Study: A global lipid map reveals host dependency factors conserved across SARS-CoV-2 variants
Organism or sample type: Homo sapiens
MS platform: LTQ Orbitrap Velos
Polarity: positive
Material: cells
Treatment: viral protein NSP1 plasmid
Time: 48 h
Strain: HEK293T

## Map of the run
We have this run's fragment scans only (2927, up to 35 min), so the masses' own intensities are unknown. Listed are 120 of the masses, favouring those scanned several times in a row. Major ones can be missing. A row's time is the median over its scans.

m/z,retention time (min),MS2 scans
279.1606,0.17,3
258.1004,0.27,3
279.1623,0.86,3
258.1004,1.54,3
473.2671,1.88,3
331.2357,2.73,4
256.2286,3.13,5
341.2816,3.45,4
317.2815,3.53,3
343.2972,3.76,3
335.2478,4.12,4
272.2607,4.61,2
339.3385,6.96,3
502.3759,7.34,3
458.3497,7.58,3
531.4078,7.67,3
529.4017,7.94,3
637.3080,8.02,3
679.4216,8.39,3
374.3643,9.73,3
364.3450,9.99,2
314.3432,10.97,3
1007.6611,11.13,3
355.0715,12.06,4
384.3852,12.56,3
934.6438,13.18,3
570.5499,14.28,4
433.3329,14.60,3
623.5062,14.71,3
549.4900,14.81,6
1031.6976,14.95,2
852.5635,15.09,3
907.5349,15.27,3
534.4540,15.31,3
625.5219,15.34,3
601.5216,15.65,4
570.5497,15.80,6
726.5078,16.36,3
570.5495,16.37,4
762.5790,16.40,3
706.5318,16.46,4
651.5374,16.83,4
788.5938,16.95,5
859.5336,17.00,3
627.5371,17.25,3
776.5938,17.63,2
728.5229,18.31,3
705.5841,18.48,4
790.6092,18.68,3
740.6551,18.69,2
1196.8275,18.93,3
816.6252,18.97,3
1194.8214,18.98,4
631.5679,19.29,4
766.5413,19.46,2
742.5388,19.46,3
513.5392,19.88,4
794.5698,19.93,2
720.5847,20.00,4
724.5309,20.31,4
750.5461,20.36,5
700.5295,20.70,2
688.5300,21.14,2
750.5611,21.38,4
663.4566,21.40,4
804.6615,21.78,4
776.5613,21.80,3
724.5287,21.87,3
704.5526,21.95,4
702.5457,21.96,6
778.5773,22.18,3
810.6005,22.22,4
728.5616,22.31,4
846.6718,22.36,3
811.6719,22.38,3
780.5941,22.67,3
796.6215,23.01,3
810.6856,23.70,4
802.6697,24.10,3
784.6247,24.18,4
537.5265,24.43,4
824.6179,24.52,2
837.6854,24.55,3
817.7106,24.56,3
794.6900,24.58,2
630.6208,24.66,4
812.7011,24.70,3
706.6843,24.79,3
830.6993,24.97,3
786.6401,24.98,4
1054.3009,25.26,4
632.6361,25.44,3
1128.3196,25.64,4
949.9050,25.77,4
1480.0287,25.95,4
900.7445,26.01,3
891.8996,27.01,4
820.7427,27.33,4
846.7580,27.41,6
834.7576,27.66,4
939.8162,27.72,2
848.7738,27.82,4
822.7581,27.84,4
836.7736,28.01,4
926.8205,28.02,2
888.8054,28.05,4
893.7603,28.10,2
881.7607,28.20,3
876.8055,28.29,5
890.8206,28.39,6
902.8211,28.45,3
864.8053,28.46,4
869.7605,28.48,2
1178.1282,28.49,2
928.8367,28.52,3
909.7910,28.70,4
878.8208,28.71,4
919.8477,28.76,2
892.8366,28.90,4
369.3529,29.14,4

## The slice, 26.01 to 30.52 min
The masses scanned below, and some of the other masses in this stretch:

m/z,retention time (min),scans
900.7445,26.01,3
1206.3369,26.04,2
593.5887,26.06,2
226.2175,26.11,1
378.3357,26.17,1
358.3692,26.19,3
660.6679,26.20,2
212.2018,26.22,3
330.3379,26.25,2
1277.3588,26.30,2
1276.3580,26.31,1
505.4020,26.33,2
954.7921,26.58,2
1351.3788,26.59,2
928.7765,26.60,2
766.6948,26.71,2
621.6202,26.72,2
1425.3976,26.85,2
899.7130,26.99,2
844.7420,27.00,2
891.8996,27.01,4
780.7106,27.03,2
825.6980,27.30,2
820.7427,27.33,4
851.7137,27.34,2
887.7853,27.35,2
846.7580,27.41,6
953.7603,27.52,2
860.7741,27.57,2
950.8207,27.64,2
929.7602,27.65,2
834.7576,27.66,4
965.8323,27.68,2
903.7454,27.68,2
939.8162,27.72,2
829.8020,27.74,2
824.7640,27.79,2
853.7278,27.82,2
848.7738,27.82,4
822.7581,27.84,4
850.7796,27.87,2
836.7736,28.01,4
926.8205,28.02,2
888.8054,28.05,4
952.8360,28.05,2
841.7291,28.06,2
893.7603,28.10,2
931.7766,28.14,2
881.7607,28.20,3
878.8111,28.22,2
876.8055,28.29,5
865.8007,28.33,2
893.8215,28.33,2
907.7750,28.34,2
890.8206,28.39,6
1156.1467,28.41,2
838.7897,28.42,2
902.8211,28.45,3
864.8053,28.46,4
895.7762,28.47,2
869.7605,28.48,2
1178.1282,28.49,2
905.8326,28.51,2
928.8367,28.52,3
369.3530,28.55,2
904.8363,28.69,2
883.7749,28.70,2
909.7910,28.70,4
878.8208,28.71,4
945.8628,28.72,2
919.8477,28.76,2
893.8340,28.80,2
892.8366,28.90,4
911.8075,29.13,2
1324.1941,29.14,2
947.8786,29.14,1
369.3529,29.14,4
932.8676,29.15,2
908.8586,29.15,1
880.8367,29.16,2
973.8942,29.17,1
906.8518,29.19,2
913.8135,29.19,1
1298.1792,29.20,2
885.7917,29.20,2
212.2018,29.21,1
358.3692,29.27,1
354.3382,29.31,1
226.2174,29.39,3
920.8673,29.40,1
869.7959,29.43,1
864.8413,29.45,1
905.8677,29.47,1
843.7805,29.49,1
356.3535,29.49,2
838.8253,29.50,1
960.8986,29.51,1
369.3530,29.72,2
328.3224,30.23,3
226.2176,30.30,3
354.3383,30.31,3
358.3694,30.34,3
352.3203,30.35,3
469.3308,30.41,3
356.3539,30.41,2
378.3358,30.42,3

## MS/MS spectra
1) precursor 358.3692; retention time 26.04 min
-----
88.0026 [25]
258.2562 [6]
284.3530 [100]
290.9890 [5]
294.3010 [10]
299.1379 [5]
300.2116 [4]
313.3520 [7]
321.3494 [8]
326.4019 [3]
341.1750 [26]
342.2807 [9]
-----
Best ion formula, uncertain: C22H48NO2+.

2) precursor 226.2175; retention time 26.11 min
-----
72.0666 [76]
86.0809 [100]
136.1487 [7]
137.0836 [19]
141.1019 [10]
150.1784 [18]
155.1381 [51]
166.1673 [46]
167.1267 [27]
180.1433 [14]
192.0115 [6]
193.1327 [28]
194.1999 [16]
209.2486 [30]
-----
Best ion formula, uncertain: C14H28NO+. This scan alone may not settle the call. Much of the strong signal is not assigned to this ion.

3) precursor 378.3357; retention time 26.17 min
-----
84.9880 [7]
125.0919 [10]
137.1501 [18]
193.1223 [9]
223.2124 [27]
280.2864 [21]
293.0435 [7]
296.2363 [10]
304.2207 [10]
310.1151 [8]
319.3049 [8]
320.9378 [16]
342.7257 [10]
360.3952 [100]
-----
Composition C22H45NNaO2+; not identified further. Another ion of the same compound would help confirm this. Much of the strong signal is not assigned to this ion.

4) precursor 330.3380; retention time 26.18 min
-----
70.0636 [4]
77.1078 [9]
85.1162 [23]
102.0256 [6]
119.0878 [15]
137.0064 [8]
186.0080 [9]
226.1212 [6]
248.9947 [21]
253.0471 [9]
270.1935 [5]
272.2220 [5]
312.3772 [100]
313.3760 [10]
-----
Ion C20H44NO2+, likely [M+NH4]+ of C20H40O2; structure open. Much of the strong signal is not assigned to this ion.

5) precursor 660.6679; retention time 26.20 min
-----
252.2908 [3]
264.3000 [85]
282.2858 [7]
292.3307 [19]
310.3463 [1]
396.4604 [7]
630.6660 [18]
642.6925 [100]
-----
Best ion formula, uncertain: C44H86NO2+. This scan alone may not settle the call. Much of the strong signal is not assigned to this ion.

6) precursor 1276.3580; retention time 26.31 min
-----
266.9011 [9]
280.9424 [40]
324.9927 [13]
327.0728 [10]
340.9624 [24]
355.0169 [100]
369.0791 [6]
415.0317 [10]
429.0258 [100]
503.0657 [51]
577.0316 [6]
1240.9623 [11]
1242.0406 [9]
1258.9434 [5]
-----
Likely siloxane background ion. This scan alone may not settle the call.

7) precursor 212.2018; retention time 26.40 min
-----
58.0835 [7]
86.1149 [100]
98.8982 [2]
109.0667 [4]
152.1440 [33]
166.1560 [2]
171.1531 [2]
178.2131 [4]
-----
Best ion formula, uncertain: C13H26NO+. Much of the strong signal is not assigned to this ion.

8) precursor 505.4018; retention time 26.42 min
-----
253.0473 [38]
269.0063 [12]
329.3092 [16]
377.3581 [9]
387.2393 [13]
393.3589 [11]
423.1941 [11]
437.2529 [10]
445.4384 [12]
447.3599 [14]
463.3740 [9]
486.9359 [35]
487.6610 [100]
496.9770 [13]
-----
Best ion formula, uncertain: C30H53N2O4+. This scan alone may not settle the call. Much of the strong signal is not assigned to this ion.

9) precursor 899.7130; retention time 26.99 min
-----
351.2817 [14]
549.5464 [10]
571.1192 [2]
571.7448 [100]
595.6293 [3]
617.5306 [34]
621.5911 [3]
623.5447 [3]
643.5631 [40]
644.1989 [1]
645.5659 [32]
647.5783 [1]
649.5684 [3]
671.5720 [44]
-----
Composition C57H96NaO6+; not identified further. This scan alone may not settle the call.

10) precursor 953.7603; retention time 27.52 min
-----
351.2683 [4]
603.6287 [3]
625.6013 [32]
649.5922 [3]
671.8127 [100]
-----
Composition C61H102NaO6+; not identified further. This scan alone may not settle the call. Much of the strong signal is not assigned to this ion.

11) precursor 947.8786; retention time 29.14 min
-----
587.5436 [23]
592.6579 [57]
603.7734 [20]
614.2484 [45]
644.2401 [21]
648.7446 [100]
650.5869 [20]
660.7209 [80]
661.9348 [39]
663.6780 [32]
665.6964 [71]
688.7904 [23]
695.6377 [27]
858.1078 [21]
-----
Best ion formula, uncertain: C59H115N2O6+. Another ion of the same compound would help confirm this.

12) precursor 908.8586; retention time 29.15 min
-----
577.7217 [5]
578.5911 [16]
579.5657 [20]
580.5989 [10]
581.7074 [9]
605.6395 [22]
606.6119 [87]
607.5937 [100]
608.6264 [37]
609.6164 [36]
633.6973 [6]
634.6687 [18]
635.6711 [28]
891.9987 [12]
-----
Best ion formula, uncertain: C57H112NO6+. The selected precursor is its M+2 isotope peak.

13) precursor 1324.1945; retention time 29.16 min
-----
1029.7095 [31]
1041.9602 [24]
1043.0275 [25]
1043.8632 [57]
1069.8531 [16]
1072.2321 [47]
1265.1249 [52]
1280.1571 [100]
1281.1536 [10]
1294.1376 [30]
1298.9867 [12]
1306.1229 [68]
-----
Best ion formula, uncertain: C90H156NaO4+. Another ion of the same compound would help confirm this.

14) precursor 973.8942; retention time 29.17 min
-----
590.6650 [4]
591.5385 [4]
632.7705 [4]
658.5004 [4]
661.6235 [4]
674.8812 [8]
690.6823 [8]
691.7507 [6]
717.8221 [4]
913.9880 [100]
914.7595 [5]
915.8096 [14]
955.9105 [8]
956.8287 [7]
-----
Best ion formula, uncertain: C61H117N2O6+. Another ion of the same compound would help confirm this.

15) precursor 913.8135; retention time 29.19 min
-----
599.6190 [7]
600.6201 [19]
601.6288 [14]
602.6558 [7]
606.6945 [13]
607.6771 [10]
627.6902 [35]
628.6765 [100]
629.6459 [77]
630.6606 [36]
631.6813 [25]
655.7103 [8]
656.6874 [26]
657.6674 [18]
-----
Best ion formula, uncertain: C57H108NaO6+. The selected precursor is its M+2 isotope peak.

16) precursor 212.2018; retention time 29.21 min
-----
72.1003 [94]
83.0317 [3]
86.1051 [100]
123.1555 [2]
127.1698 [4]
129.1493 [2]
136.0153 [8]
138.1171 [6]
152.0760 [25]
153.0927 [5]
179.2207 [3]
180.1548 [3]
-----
Best ion formula, uncertain: C13H26NO+. This scan alone may not settle the call. Much of the strong signal is not assigned to this ion.

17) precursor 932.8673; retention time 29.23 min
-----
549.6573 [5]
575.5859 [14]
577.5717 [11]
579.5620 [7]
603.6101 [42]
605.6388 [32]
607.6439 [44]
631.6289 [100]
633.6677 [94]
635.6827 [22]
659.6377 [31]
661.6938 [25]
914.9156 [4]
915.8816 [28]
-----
Composition C59H114NO6+; not identified further.

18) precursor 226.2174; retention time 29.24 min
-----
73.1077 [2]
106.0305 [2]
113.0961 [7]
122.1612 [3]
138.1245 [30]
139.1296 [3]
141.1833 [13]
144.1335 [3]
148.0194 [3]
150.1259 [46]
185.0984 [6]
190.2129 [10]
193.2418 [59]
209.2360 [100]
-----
Best ion formula, uncertain: C14H28NO+. This scan alone may not settle the call. Much of the strong signal is not assigned to this ion.

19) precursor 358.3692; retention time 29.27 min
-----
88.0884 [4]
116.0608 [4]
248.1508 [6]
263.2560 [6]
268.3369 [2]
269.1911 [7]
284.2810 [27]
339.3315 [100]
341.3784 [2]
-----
Best ion formula, uncertain: C22H48NO2+. Much of the strong signal is not assigned to this ion.

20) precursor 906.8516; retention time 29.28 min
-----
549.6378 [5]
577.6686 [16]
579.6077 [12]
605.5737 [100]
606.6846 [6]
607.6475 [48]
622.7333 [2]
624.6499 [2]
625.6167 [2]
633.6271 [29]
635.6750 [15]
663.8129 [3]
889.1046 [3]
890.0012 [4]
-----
Best ion formula, uncertain: C57H112NO6+.

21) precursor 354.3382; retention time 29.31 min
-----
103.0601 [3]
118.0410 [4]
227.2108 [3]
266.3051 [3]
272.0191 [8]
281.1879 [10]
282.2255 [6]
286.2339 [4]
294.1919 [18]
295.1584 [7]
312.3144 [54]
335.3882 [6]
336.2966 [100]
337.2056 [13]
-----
Best ion formula, uncertain: C22H44NO2+. This scan alone may not settle the call. Much of the strong signal is not assigned to this ion.

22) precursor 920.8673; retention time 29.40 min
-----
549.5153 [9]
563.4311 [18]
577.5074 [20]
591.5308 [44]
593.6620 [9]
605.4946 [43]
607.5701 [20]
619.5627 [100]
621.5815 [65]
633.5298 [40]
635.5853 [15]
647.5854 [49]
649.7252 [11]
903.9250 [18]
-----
Composition C58H114NO6+; not identified further.

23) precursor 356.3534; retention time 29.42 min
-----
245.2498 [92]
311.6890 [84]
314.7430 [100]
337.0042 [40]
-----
Composition C22H46NO2+; not identified further. Much of the strong signal is not assigned to this ion.

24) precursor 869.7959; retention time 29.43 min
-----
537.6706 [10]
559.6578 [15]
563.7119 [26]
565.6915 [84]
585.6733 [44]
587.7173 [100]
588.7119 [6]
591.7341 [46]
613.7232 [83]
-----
Best ion formula, uncertain: C55H106NaO5+. Another ion of the same compound would help confirm this.

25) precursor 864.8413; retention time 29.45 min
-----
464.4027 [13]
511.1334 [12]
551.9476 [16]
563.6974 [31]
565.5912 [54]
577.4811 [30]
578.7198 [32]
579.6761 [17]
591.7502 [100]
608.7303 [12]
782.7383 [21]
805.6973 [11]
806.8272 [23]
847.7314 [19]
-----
Best ion formula, uncertain: C55H110NO5+. This scan alone may not settle the call.

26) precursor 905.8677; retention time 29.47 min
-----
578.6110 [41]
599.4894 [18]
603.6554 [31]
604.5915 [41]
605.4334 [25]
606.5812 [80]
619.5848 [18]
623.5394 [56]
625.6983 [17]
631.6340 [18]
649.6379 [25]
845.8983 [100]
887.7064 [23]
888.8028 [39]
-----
Best ion formula, uncertain: C57H113N2O5+. Another ion of the same compound would help confirm this.

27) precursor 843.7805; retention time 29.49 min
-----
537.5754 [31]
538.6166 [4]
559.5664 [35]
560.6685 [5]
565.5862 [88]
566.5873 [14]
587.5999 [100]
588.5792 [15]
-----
Best ion formula, uncertain: C53H104NaO5+. Another ion of the same compound would help confirm this.

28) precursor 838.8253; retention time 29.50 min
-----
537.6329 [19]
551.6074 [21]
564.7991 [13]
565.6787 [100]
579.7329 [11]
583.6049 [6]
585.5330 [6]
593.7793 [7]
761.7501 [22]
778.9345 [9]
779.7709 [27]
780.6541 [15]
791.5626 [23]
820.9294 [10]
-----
Best ion formula, uncertain: C53H108NO5+. This scan alone may not settle the call.

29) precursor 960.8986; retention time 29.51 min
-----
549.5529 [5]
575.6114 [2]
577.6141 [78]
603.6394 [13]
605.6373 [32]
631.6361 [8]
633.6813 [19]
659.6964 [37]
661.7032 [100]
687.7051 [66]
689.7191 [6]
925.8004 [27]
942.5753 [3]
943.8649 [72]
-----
Best ion formula, uncertain: C61H118NO6+.

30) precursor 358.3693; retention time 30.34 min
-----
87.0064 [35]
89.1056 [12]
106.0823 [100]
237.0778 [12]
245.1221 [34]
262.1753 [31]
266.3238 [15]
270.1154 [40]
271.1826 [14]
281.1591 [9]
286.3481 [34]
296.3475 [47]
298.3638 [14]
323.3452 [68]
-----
Best ion formula, uncertain: C22H48NO2+.

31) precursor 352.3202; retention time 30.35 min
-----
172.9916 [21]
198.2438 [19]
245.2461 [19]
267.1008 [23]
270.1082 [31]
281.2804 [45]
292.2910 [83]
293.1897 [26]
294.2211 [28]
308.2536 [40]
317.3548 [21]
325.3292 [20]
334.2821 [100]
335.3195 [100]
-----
Best ion formula, uncertain: C20H43NNaO2+. Another ion of the same compound would help confirm this. Much of the strong signal is not assigned to this ion.

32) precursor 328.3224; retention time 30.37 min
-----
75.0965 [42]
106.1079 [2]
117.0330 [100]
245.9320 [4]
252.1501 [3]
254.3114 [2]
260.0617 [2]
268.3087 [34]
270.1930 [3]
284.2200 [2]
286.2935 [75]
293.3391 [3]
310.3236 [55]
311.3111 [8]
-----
Best ion formula, uncertain: C20H42NO2+. Much of the strong signal is not assigned to this ion.

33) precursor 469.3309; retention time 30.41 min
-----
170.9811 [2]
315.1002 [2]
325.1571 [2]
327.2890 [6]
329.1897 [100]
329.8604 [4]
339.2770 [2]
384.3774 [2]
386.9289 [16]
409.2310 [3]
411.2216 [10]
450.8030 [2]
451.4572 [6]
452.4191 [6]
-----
Best ion formula, uncertain: C28H46NaO4+. This scan alone may not settle the call. Much of the strong signal is not assigned to this ion.

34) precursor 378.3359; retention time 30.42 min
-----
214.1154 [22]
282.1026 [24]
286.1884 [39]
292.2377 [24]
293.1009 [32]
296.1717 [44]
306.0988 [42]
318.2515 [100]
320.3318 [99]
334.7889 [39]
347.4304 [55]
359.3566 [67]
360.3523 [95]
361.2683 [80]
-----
Composition C22H45NNaO2+; not identified further. Another ion of the same compound would help confirm this. Much of the strong signal is not assigned to this ion.

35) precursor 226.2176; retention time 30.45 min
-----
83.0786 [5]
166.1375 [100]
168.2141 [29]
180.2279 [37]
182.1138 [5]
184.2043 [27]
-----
Best ion formula, uncertain: C14H28NO+. This scan alone may not settle the call. Much of the strong signal is not assigned to this ion.

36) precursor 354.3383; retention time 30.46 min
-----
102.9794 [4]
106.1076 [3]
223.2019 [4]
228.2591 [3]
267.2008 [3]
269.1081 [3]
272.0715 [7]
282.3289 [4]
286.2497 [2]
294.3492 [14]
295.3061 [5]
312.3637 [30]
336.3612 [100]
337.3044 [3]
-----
Best ion formula, uncertain: C22H44NO2+. This scan alone may not settle the call. Much of the strong signal is not assigned to this ion.

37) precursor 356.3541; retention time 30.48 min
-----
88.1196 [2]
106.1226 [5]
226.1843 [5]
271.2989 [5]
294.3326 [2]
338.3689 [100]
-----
Best ion formula, uncertain: C22H46NO2+. Much of the strong signal is not assigned to this ion.

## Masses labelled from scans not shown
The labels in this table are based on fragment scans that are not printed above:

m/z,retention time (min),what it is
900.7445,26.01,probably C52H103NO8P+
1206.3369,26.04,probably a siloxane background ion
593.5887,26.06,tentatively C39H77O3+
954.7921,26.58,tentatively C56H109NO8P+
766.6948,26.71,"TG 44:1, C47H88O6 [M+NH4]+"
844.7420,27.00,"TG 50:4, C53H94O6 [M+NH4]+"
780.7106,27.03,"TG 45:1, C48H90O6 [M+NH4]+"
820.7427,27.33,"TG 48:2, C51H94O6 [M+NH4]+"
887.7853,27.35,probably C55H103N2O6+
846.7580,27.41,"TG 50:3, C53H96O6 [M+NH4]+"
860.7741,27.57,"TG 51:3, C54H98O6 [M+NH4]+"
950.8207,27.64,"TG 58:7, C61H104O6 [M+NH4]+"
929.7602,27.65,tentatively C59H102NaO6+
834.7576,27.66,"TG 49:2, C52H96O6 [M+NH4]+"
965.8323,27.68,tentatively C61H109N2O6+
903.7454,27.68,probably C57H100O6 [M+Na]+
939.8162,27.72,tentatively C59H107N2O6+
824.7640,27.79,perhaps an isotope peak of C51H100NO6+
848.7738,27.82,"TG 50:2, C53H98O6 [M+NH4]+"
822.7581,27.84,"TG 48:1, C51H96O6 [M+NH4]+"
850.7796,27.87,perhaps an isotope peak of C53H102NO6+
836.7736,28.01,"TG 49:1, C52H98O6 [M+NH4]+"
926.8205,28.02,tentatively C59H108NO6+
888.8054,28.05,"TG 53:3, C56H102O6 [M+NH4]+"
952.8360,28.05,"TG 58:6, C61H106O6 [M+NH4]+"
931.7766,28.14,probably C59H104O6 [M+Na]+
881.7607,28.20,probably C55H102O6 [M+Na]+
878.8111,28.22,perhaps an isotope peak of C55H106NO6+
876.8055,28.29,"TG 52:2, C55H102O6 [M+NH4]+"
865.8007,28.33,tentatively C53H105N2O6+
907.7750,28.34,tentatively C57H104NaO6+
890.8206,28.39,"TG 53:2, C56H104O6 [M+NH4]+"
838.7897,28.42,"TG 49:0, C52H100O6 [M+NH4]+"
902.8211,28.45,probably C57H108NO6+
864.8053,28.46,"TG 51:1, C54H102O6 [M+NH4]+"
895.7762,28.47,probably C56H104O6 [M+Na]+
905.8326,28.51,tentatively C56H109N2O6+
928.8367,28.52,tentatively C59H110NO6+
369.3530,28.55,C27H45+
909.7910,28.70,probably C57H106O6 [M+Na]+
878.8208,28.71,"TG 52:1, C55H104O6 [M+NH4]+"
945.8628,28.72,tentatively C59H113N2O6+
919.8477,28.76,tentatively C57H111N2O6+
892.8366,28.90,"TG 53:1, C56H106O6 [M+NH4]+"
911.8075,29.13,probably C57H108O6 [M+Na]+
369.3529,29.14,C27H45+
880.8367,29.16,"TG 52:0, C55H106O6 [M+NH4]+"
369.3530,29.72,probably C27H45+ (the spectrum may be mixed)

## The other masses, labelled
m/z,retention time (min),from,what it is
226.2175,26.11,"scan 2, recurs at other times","tentatively C14H28NO+ (the spectrum may be mixed) (perhaps background, or a peak's tail)"
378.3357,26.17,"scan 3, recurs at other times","probably C22H45NNaO2+ (the spectrum may be mixed) (perhaps background, or a peak's tail)"
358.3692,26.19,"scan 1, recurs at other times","tentatively C22H48NO2+ (perhaps background, or a peak's tail)"
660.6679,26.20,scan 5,tentatively C44H86NO2+ (the spectrum may be mixed)
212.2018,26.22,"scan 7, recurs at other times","tentatively C13H26NO+ (the spectrum may be mixed) (perhaps background, or a peak's tail)"
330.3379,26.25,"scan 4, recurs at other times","probably C20H40O2 [M+NH4]+ (the spectrum may be mixed) (perhaps background, or a peak's tail)"
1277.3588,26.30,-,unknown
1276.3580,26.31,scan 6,probably a siloxane background ion
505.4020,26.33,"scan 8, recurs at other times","tentatively C30H53N2O4+ (the spectrum may be mixed) (perhaps background, or a peak's tail)"
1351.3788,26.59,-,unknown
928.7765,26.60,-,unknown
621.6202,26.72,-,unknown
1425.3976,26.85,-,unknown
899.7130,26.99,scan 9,probably C57H96NaO6+
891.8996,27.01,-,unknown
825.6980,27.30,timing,probably [M+Na]+ of the molecule that gives 820.7427 (TG 48:2)
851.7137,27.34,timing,probably [M+Na]+ of the molecule that gives 846.7580 (TG 50:3)
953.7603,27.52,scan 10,probably C61H102NaO6+ (the spectrum may be mixed)
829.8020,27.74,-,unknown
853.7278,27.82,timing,probably [M+Na]+ of the molecule that gives 848.7738 (TG 50:2)
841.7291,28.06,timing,probably [M+Na]+ of the molecule that gives 836.7736 (TG 49:1)
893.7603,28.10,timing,probably [M+Na]+ of the molecule that gives 888.8054 (TG 53:3)
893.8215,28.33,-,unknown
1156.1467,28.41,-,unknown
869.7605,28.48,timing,probably [M+Na]+ of the molecule that gives 864.8053 (TG 51:1)
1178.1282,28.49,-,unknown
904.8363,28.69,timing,probably [M+NH4]+ of the molecule that gives 909.7910 (C57H106O6)
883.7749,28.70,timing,probably [M+Na]+ of the molecule that gives 878.8208 (TG 52:1)
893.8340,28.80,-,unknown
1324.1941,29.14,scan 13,tentatively C90H156NaO4+
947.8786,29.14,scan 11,tentatively C59H115N2O6+
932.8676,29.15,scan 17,probably C59H114NO6+
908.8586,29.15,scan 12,perhaps an isotope peak of C57H112NO6+
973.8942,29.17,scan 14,tentatively C61H117N2O6+
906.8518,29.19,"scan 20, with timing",probably [M+NH4]+ of the molecule that gives 911.8075 (C57H108O6)
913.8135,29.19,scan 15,perhaps an isotope peak of C57H108NaO6+
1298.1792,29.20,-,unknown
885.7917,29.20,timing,probably [M+Na]+ of the molecule that gives 880.8367 (TG 52:0)
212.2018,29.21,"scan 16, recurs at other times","tentatively C13H26NO+ (the spectrum may be mixed) (perhaps background, or a peak's tail)"
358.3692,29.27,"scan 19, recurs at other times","tentatively C22H48NO2+ (the spectrum may be mixed) (perhaps background, or a peak's tail)"
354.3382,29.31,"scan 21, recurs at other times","tentatively C22H44NO2+ (the spectrum may be mixed) (perhaps background, or a peak's tail)"
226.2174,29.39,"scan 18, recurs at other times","tentatively C14H28NO+ (the spectrum may be mixed) (perhaps background, or a peak's tail)"
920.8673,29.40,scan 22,probably C58H114NO6+
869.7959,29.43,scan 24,tentatively C55H106NaO5+
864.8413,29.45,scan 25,tentatively C55H110NO5+
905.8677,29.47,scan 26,tentatively C57H113N2O5+
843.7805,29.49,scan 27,tentatively C53H104NaO5+
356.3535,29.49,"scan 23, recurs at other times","probably C22H46NO2+ (the spectrum may be mixed) (perhaps background, or a peak's tail)"
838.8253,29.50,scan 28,tentatively C53H108NO5+
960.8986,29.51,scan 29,tentatively C61H118NO6+
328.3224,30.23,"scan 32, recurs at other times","tentatively C20H42NO2+ (the spectrum may be mixed) (perhaps background, or a peak's tail)"
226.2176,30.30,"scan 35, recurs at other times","tentatively C14H28NO+ (the spectrum may be mixed) (perhaps background, or a peak's tail)"
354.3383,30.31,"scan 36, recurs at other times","tentatively C22H44NO2+ (the spectrum may be mixed) (perhaps background, or a peak's tail)"
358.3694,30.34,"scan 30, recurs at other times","tentatively C22H48NO2+ (perhaps background, or a peak's tail)"
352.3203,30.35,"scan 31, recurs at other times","tentatively C20H43NNaO2+ (the spectrum may be mixed) (perhaps background, or a peak's tail)"
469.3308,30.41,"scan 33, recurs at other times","tentatively C28H46NaO4+ (the spectrum may be mixed) (perhaps background, or a peak's tail)"
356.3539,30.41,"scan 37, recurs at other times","tentatively C22H46NO2+ (the spectrum may be mixed) (perhaps background, or a peak's tail)"
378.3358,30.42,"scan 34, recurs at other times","probably C22H45NNaO2+ (the spectrum may be mixed) (perhaps background, or a peak's tail)"

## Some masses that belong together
- At 27.33 min, 2 masses probably come from one molecule, TG 48:2 (C51H94O6): 820.7427 [M+NH4]+ and 825.6980 [M+Na]+.
- At 27.41 min, 2 masses probably come from one molecule, TG 50:3 (C53H96O6): 846.7580 [M+NH4]+ and 851.7137 [M+Na]+.
- At 27.82 min, 2 masses probably come from one molecule, TG 50:2 (C53H98O6): 848.7738 [M+NH4]+ and 853.7278 [M+Na]+.
- At 28.01 min, 2 masses probably come from one molecule, TG 49:1 (C52H98O6): 836.7736 [M+NH4]+ and 841.7291 [M+Na]+.
- At 28.05 min, 2 masses probably come from one molecule, TG 53:3 (C56H102O6): 888.8054 [M+NH4]+ and 893.7603 [M+Na]+.
- At 28.46 min, 2 masses probably come from one molecule, TG 51:1 (C54H102O6): 864.8053 [M+NH4]+ and 869.7605 [M+Na]+.
- At 28.70 min, 2 masses probably come from one molecule, C57H106O6: 909.7910 [M+Na]+ and 904.8363 [M+NH4]+.
- At 28.71 min, 2 masses probably come from one molecule, TG 52:1 (C55H104O6): 878.8208 [M+NH4]+ and 883.7749 [M+Na]+.
- At 29.13 min, 2 masses probably come from one molecule, C57H108O6: 911.8075 [M+Na]+ and 906.8518 [M+NH4]+.
- At 29.16 min, 2 masses probably come from one molecule, TG 52:0 (C55H106O6): 880.8367 [M+NH4]+ and 885.7917 [M+Na]+.